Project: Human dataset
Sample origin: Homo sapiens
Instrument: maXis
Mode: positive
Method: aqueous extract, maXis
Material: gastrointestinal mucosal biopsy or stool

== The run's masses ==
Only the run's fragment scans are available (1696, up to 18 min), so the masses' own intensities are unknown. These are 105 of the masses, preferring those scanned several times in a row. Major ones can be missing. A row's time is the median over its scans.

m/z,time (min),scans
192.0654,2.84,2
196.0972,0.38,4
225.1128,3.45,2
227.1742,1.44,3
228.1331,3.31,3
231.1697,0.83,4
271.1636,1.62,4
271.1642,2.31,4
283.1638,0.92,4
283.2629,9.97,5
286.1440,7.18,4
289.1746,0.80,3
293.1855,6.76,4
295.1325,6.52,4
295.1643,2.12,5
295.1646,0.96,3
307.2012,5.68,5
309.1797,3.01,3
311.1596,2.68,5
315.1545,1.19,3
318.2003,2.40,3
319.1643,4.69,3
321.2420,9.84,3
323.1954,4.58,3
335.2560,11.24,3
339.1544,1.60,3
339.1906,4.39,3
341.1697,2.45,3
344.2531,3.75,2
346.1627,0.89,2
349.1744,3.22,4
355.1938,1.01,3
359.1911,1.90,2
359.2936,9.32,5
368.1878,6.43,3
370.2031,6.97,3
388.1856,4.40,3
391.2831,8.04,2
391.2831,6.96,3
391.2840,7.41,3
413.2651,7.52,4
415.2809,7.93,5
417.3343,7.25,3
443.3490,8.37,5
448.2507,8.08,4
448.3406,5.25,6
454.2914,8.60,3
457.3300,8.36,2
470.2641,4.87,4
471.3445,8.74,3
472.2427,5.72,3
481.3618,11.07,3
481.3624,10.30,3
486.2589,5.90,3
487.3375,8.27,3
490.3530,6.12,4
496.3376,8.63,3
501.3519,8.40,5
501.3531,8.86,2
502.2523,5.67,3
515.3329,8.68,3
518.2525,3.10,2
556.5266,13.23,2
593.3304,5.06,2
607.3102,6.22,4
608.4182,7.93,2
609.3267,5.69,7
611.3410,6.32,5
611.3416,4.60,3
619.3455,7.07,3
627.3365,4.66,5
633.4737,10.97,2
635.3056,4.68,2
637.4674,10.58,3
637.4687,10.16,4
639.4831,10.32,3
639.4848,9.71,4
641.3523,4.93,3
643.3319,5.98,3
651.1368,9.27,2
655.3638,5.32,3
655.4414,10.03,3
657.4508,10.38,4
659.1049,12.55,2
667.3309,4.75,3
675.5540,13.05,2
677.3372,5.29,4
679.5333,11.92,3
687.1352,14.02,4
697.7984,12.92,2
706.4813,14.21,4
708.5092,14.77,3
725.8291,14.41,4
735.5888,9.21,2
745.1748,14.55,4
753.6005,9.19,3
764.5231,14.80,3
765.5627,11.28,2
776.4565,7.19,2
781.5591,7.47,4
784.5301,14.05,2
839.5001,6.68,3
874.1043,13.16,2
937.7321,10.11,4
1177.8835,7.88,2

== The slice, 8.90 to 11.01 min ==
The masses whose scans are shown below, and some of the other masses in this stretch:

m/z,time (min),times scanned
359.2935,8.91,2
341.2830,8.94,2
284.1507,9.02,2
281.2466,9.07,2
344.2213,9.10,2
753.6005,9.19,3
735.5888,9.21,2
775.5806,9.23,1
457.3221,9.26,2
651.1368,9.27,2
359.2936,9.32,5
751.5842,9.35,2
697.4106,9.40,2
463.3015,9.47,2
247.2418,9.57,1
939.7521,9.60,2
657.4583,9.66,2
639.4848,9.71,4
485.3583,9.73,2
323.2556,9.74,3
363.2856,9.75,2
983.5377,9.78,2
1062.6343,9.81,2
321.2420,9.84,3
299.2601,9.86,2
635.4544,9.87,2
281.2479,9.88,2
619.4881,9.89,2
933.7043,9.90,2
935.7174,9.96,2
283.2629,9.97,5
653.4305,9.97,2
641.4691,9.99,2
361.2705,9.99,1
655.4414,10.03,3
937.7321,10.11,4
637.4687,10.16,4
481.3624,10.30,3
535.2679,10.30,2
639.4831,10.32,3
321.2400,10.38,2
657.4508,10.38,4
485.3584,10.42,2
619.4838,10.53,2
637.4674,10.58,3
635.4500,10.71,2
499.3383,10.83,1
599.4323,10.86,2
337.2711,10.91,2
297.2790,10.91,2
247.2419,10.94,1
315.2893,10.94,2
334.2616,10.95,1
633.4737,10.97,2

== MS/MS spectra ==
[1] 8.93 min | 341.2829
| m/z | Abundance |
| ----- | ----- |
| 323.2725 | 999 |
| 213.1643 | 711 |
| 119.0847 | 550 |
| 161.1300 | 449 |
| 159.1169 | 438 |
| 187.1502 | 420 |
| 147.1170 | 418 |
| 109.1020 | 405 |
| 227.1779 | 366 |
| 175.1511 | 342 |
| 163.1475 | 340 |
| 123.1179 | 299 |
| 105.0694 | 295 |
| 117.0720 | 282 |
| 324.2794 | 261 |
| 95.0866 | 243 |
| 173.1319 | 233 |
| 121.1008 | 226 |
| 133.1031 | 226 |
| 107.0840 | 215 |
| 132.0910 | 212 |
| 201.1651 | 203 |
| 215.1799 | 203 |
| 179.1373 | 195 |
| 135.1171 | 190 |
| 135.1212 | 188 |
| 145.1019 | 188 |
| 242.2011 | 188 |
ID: The ion is C24H37O+.

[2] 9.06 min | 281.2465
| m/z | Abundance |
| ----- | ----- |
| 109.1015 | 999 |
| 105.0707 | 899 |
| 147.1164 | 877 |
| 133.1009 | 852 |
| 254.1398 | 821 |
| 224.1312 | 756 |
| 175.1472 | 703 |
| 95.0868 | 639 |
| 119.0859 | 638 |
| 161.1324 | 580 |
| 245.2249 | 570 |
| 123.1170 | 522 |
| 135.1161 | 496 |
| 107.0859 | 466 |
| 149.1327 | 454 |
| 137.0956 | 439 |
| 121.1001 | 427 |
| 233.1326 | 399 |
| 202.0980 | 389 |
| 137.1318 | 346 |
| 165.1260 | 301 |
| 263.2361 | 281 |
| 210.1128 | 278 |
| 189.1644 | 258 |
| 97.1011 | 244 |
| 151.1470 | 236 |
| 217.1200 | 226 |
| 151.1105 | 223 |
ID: The ion is C18H33O2+.

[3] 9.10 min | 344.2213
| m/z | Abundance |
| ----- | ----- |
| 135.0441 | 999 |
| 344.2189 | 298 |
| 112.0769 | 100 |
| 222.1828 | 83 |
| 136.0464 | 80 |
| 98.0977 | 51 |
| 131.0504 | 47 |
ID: The ion is C21H30NO3+. This scan alone may not settle the call.

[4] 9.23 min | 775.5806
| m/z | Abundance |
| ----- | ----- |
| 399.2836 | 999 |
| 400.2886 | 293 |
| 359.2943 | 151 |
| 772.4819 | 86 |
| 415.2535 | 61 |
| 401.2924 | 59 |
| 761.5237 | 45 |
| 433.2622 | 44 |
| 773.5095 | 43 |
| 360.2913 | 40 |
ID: The ion is C48H80NaO6+. Another ion of the same compound would help confirm this.

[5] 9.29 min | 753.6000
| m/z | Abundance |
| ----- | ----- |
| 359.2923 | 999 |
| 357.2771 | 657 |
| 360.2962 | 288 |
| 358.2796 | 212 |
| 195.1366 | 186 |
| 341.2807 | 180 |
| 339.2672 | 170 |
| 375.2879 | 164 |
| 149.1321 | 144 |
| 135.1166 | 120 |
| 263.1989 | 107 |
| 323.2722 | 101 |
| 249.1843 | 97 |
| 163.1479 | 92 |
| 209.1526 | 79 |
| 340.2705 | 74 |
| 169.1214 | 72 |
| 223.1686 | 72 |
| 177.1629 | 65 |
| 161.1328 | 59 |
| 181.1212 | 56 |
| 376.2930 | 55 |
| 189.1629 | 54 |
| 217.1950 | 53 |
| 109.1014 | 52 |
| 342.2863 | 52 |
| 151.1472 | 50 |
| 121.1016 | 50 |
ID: Ion formula probably C48H81O6+.

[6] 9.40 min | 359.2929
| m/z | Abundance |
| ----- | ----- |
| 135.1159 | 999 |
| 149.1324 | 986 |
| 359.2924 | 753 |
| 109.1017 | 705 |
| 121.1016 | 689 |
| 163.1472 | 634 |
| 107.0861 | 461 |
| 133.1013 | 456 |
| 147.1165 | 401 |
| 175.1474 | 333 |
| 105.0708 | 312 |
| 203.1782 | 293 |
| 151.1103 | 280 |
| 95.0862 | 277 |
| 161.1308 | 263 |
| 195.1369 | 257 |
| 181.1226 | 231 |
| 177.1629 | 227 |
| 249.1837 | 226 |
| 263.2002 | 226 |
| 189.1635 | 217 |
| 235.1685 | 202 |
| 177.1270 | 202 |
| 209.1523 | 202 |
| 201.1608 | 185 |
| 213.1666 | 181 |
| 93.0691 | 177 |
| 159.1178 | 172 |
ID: Assigned ions: 149.1324 C11H17+, 135.1159 C10H15+. The ion is C24H39O2+.

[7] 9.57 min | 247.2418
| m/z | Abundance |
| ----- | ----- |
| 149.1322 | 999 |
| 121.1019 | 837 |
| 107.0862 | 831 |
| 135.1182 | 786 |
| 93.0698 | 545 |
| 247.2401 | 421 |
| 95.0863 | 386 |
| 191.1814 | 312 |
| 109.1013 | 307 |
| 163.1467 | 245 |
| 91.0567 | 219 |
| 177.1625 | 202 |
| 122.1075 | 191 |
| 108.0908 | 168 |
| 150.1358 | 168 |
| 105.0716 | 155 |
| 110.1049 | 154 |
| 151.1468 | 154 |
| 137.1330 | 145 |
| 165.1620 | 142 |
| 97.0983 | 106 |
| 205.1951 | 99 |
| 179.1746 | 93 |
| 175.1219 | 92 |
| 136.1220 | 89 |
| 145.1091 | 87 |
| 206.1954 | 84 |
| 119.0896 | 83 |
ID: The ion is C18H31+.

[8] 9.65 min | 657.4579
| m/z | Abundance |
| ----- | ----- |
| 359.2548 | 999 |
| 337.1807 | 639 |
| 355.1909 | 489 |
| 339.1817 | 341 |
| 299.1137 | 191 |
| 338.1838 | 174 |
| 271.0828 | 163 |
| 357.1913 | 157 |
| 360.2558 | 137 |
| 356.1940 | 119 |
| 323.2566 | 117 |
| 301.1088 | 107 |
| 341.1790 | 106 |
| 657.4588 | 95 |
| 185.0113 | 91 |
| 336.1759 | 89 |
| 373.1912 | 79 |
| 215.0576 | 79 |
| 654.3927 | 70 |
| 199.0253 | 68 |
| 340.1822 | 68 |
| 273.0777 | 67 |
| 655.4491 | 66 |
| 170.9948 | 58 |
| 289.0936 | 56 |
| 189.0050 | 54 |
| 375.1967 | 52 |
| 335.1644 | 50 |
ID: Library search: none. Formula candidates: C35H66N2O7P+ 0.10.

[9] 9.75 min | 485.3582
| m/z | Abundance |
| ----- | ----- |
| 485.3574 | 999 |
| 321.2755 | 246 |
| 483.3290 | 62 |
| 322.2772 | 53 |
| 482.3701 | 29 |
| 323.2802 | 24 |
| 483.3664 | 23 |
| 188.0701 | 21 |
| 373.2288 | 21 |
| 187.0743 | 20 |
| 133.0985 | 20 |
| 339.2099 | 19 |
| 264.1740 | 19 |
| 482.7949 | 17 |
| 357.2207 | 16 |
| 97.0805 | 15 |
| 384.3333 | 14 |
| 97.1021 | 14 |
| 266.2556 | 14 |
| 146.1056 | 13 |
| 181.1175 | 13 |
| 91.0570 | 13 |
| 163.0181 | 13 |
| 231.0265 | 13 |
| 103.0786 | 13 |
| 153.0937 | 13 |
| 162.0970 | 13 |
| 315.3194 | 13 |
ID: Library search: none. No confident formula. By mass alone: 97.1021 C7H13+.

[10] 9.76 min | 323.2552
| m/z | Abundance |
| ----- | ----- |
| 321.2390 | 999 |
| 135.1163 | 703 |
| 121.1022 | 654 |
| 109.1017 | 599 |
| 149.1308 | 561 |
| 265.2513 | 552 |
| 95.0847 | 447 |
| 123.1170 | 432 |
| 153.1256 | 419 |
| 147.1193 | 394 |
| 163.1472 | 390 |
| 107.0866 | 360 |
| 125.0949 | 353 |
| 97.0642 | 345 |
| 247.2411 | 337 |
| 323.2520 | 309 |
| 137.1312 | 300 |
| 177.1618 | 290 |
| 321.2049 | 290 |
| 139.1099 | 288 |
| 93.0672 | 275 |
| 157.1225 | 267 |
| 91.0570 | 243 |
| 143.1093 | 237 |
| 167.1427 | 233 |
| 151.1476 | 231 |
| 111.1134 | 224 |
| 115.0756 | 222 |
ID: Ion formula probably C18H36NaO3+. This scan alone may not settle the call.
Chance of each structure for C18H36O3 [M+Na]+: 18-hydroxyoctadecanoic acid, O=C(O)CCCCCCCCCCCCCCCCCO (0.15); 10(S)-Hydroxyoctadecanoic acid, CCCCCCCCC(O)CCCCCCCCC(=O)O (0.07); 9-hydroxy-octadecanoate, CCCCCCCCCC(O)CCCCCCCC(=O)O (0.03); something else (0.75)

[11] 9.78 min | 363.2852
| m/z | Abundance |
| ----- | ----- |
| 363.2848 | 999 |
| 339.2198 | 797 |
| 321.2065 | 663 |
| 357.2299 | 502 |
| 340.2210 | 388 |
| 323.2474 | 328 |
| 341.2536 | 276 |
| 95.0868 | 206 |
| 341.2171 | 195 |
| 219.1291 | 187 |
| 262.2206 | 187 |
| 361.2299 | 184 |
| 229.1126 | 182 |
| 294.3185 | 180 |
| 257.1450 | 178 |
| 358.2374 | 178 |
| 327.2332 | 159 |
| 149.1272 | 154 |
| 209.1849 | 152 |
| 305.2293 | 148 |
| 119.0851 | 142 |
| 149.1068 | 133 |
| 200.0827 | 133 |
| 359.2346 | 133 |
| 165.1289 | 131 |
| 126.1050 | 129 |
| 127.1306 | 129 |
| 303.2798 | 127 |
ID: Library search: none. No confident formula. By mass alone: 149.1272 C6H17N2O2+, 149.1068 C9H13N2+, 119.0851 C9H11+.

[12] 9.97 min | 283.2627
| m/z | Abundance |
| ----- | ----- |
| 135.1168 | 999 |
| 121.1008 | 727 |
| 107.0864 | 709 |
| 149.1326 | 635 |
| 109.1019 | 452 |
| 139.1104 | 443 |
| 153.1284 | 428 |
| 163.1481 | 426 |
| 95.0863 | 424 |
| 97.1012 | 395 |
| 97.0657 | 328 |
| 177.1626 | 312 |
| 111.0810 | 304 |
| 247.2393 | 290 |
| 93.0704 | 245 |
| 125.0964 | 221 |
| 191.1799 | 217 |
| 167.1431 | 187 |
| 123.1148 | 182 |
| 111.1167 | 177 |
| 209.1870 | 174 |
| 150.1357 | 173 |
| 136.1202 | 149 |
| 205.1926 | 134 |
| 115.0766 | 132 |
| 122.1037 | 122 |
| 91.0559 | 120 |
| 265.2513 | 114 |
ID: Fragment formulas: 135.1168 C10H15+, 121.1008 C9H13+, 107.0864 C8H11+. C18H35O2+; most likely C18H34O2 as [M+H]+. No structure assigned.

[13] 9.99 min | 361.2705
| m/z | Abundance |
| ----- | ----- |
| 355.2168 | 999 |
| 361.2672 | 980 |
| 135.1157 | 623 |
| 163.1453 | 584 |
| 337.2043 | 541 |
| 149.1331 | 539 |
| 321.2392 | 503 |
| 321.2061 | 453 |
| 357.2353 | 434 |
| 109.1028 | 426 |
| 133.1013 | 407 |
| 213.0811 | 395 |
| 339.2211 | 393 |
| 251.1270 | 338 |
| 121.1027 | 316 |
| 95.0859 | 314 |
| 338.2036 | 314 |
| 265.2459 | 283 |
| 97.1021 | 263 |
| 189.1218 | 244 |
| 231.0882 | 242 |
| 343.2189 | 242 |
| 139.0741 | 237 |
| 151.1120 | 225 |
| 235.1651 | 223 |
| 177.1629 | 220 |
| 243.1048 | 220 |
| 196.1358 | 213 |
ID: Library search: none. No confident formula. By mass alone: 151.1120 C10H15O+, 149.1331 C11H17+, 133.1013 C10H13+, 97.1021 C7H13+, 95.0859 C7H11+.

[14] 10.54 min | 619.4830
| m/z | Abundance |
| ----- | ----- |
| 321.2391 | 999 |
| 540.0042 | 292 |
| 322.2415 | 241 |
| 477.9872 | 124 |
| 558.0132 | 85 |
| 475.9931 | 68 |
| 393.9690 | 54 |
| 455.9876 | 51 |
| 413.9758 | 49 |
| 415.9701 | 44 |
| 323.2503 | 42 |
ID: The ion is C36H68NaO6+.

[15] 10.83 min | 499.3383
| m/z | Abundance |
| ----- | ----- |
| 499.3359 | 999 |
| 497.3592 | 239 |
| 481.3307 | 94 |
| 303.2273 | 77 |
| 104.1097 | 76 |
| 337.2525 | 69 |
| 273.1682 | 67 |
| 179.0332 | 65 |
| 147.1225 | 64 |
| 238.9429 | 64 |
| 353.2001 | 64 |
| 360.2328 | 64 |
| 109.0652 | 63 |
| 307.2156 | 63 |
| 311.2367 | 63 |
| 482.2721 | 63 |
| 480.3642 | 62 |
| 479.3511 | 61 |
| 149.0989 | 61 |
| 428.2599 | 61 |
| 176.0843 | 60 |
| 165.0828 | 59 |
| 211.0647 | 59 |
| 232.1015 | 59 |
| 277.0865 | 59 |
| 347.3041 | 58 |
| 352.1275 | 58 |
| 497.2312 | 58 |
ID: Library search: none. No confident formula. Neutral losses: H2O to 481.3307. By mass alone: 109.0652 C7H9O+.

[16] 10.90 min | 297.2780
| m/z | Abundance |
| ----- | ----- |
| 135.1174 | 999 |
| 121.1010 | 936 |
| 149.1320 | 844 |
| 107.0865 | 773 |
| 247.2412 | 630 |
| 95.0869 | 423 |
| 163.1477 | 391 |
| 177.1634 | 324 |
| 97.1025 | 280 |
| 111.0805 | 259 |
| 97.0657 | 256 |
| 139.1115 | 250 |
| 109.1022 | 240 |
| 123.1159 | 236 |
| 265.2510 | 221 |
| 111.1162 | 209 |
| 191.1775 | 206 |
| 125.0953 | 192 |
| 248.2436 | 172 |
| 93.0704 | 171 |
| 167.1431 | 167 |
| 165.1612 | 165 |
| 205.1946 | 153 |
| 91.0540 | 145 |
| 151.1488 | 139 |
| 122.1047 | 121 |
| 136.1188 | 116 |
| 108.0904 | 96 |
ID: Fragments: 247.2412 C18H31+, 149.1320 C11H17+, 135.1174 C10H15+, 121.1010 C9H13+. The ion is C19H37O2+. Class: Fatty Acyls.

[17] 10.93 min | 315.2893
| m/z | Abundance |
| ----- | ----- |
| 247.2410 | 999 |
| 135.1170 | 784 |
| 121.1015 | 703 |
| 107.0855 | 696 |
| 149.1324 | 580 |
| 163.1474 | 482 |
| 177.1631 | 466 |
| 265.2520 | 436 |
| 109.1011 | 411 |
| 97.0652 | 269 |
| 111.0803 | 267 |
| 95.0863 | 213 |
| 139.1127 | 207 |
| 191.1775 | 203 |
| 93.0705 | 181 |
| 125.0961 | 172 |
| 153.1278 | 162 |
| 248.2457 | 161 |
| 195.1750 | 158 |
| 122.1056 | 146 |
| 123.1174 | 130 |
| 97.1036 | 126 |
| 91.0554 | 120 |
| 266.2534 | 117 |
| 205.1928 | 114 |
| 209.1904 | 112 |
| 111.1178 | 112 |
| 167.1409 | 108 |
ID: Fragment formulas: 247.2410 C18H31+, 135.1170 C10H15+, 121.1015 C9H13+, 107.0855 C8H11+. C19H39O3+; most likely C19H38O3 as [M+H]+. No structure assigned.

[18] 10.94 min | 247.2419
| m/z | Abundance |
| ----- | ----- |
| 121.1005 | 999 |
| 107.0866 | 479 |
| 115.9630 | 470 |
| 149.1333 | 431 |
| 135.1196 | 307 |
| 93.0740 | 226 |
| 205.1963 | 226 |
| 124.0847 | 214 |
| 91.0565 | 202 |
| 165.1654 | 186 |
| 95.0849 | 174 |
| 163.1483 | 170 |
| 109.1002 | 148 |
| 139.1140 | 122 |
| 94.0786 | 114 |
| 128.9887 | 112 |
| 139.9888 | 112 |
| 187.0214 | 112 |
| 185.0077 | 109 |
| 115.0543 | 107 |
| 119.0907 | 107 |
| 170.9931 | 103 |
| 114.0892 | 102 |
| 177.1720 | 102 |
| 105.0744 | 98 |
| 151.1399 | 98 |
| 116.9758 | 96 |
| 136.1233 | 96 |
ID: Fragment formulas: 149.1333 C11H17+, 121.1005 C9H13+. The ion is C18H31+.

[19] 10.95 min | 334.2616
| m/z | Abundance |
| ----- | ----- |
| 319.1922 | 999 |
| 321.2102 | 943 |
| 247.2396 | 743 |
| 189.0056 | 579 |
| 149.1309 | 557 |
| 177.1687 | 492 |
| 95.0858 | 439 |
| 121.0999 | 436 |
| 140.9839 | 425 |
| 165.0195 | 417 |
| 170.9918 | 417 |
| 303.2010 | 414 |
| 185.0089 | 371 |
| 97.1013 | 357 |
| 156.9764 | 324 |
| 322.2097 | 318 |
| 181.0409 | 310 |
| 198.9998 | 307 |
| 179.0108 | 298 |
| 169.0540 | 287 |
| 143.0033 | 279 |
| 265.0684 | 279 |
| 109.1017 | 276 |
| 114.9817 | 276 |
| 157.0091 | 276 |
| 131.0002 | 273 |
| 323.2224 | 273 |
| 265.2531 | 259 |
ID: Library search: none. No confident formula. By mass alone: 109.1017 C8H13+, 97.1013 C7H13+, 95.0858 C7H11+.

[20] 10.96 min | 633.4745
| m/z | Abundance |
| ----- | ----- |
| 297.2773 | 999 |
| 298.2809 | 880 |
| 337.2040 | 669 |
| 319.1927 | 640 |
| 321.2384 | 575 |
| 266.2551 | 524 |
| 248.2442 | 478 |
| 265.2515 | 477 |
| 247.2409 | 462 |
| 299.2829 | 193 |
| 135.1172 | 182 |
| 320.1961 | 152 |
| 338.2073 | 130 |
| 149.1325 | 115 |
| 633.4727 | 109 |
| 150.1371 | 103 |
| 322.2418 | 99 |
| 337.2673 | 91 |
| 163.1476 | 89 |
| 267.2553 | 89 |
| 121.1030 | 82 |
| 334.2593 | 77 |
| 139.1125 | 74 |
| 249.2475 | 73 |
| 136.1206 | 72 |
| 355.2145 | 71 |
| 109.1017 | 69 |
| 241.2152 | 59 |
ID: Ion formula probably C35H69O7S+.

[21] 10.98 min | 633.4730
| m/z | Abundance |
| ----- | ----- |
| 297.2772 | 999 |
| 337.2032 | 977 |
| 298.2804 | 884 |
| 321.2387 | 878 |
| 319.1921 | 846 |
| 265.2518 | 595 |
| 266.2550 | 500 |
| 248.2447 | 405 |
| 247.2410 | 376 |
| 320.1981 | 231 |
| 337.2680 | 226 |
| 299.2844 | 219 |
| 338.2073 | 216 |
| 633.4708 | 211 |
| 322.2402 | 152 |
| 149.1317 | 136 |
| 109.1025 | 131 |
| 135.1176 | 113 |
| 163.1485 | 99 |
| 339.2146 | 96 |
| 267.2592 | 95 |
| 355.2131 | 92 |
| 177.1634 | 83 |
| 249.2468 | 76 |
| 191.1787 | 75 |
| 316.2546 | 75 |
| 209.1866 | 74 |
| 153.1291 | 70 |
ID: Fragment formulas: 337.2032 C16H33O5S+, 297.2772 C19H37O2+, 265.2518 C18H33O+. Ion formula probably C35H69O7S+.

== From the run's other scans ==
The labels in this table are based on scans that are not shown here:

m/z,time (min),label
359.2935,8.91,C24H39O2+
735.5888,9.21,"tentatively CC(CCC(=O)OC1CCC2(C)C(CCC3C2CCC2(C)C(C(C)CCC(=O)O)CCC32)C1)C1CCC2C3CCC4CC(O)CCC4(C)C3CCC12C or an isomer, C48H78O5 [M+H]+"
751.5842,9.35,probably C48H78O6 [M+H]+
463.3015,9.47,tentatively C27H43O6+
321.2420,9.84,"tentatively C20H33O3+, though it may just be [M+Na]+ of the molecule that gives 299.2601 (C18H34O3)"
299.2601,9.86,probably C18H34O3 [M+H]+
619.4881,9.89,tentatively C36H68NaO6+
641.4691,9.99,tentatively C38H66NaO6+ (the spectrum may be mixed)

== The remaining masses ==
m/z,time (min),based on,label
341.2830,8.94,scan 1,C24H37O+
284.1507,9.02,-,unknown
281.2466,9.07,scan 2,C18H33O2+
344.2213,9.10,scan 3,probably C21H30NO3+
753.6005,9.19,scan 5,tentatively C48H81O6+
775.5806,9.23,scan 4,probably C48H80NaO6+
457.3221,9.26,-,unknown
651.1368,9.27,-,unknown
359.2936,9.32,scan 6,C24H39O2+
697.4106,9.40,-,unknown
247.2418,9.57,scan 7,C18H31+
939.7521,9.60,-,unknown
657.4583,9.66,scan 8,unknown
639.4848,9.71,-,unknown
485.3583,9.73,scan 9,unknown
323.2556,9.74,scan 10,tentatively C18H36NaO3+
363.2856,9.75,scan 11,unknown
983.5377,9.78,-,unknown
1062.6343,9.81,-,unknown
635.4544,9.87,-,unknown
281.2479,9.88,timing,probably [M+H-H2O]+ of the molecule that gives 299.2601 (C18H34O3)
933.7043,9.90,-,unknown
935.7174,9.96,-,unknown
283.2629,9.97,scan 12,probably C18H34O2 [M+H]+
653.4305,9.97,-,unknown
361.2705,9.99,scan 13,unknown
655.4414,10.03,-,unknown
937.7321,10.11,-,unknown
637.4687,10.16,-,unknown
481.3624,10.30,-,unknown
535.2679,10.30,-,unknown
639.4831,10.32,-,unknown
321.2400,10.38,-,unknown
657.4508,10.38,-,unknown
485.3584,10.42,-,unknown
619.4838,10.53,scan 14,C36H68NaO6+
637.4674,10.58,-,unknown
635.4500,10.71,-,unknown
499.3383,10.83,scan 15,unknown
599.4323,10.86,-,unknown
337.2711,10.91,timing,probably [M+Na]+ of the molecule that gives 315.2893 (C19H38O3)
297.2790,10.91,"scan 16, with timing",probably [M+H-H2O]+ of the molecule that gives 315.2893 (C19H38O3)
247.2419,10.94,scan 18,probably C18H31+
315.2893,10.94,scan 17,probably C19H38O3 [M+H]+
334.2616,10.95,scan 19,unknown
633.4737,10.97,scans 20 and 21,tentatively C35H69O7S+

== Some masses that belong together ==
- At 9.86 min, 2 masses probably come from one molecule, C18H34O3: 299.2601 [M+H]+ and 281.2479 [M+H-H2O]+.
- At 10.94 min, 3 masses probably come from one molecule, C19H38O3: 315.2893 [M+H]+, 337.2711 [M+Na]+ and 297.2790 [M+H-H2O]+.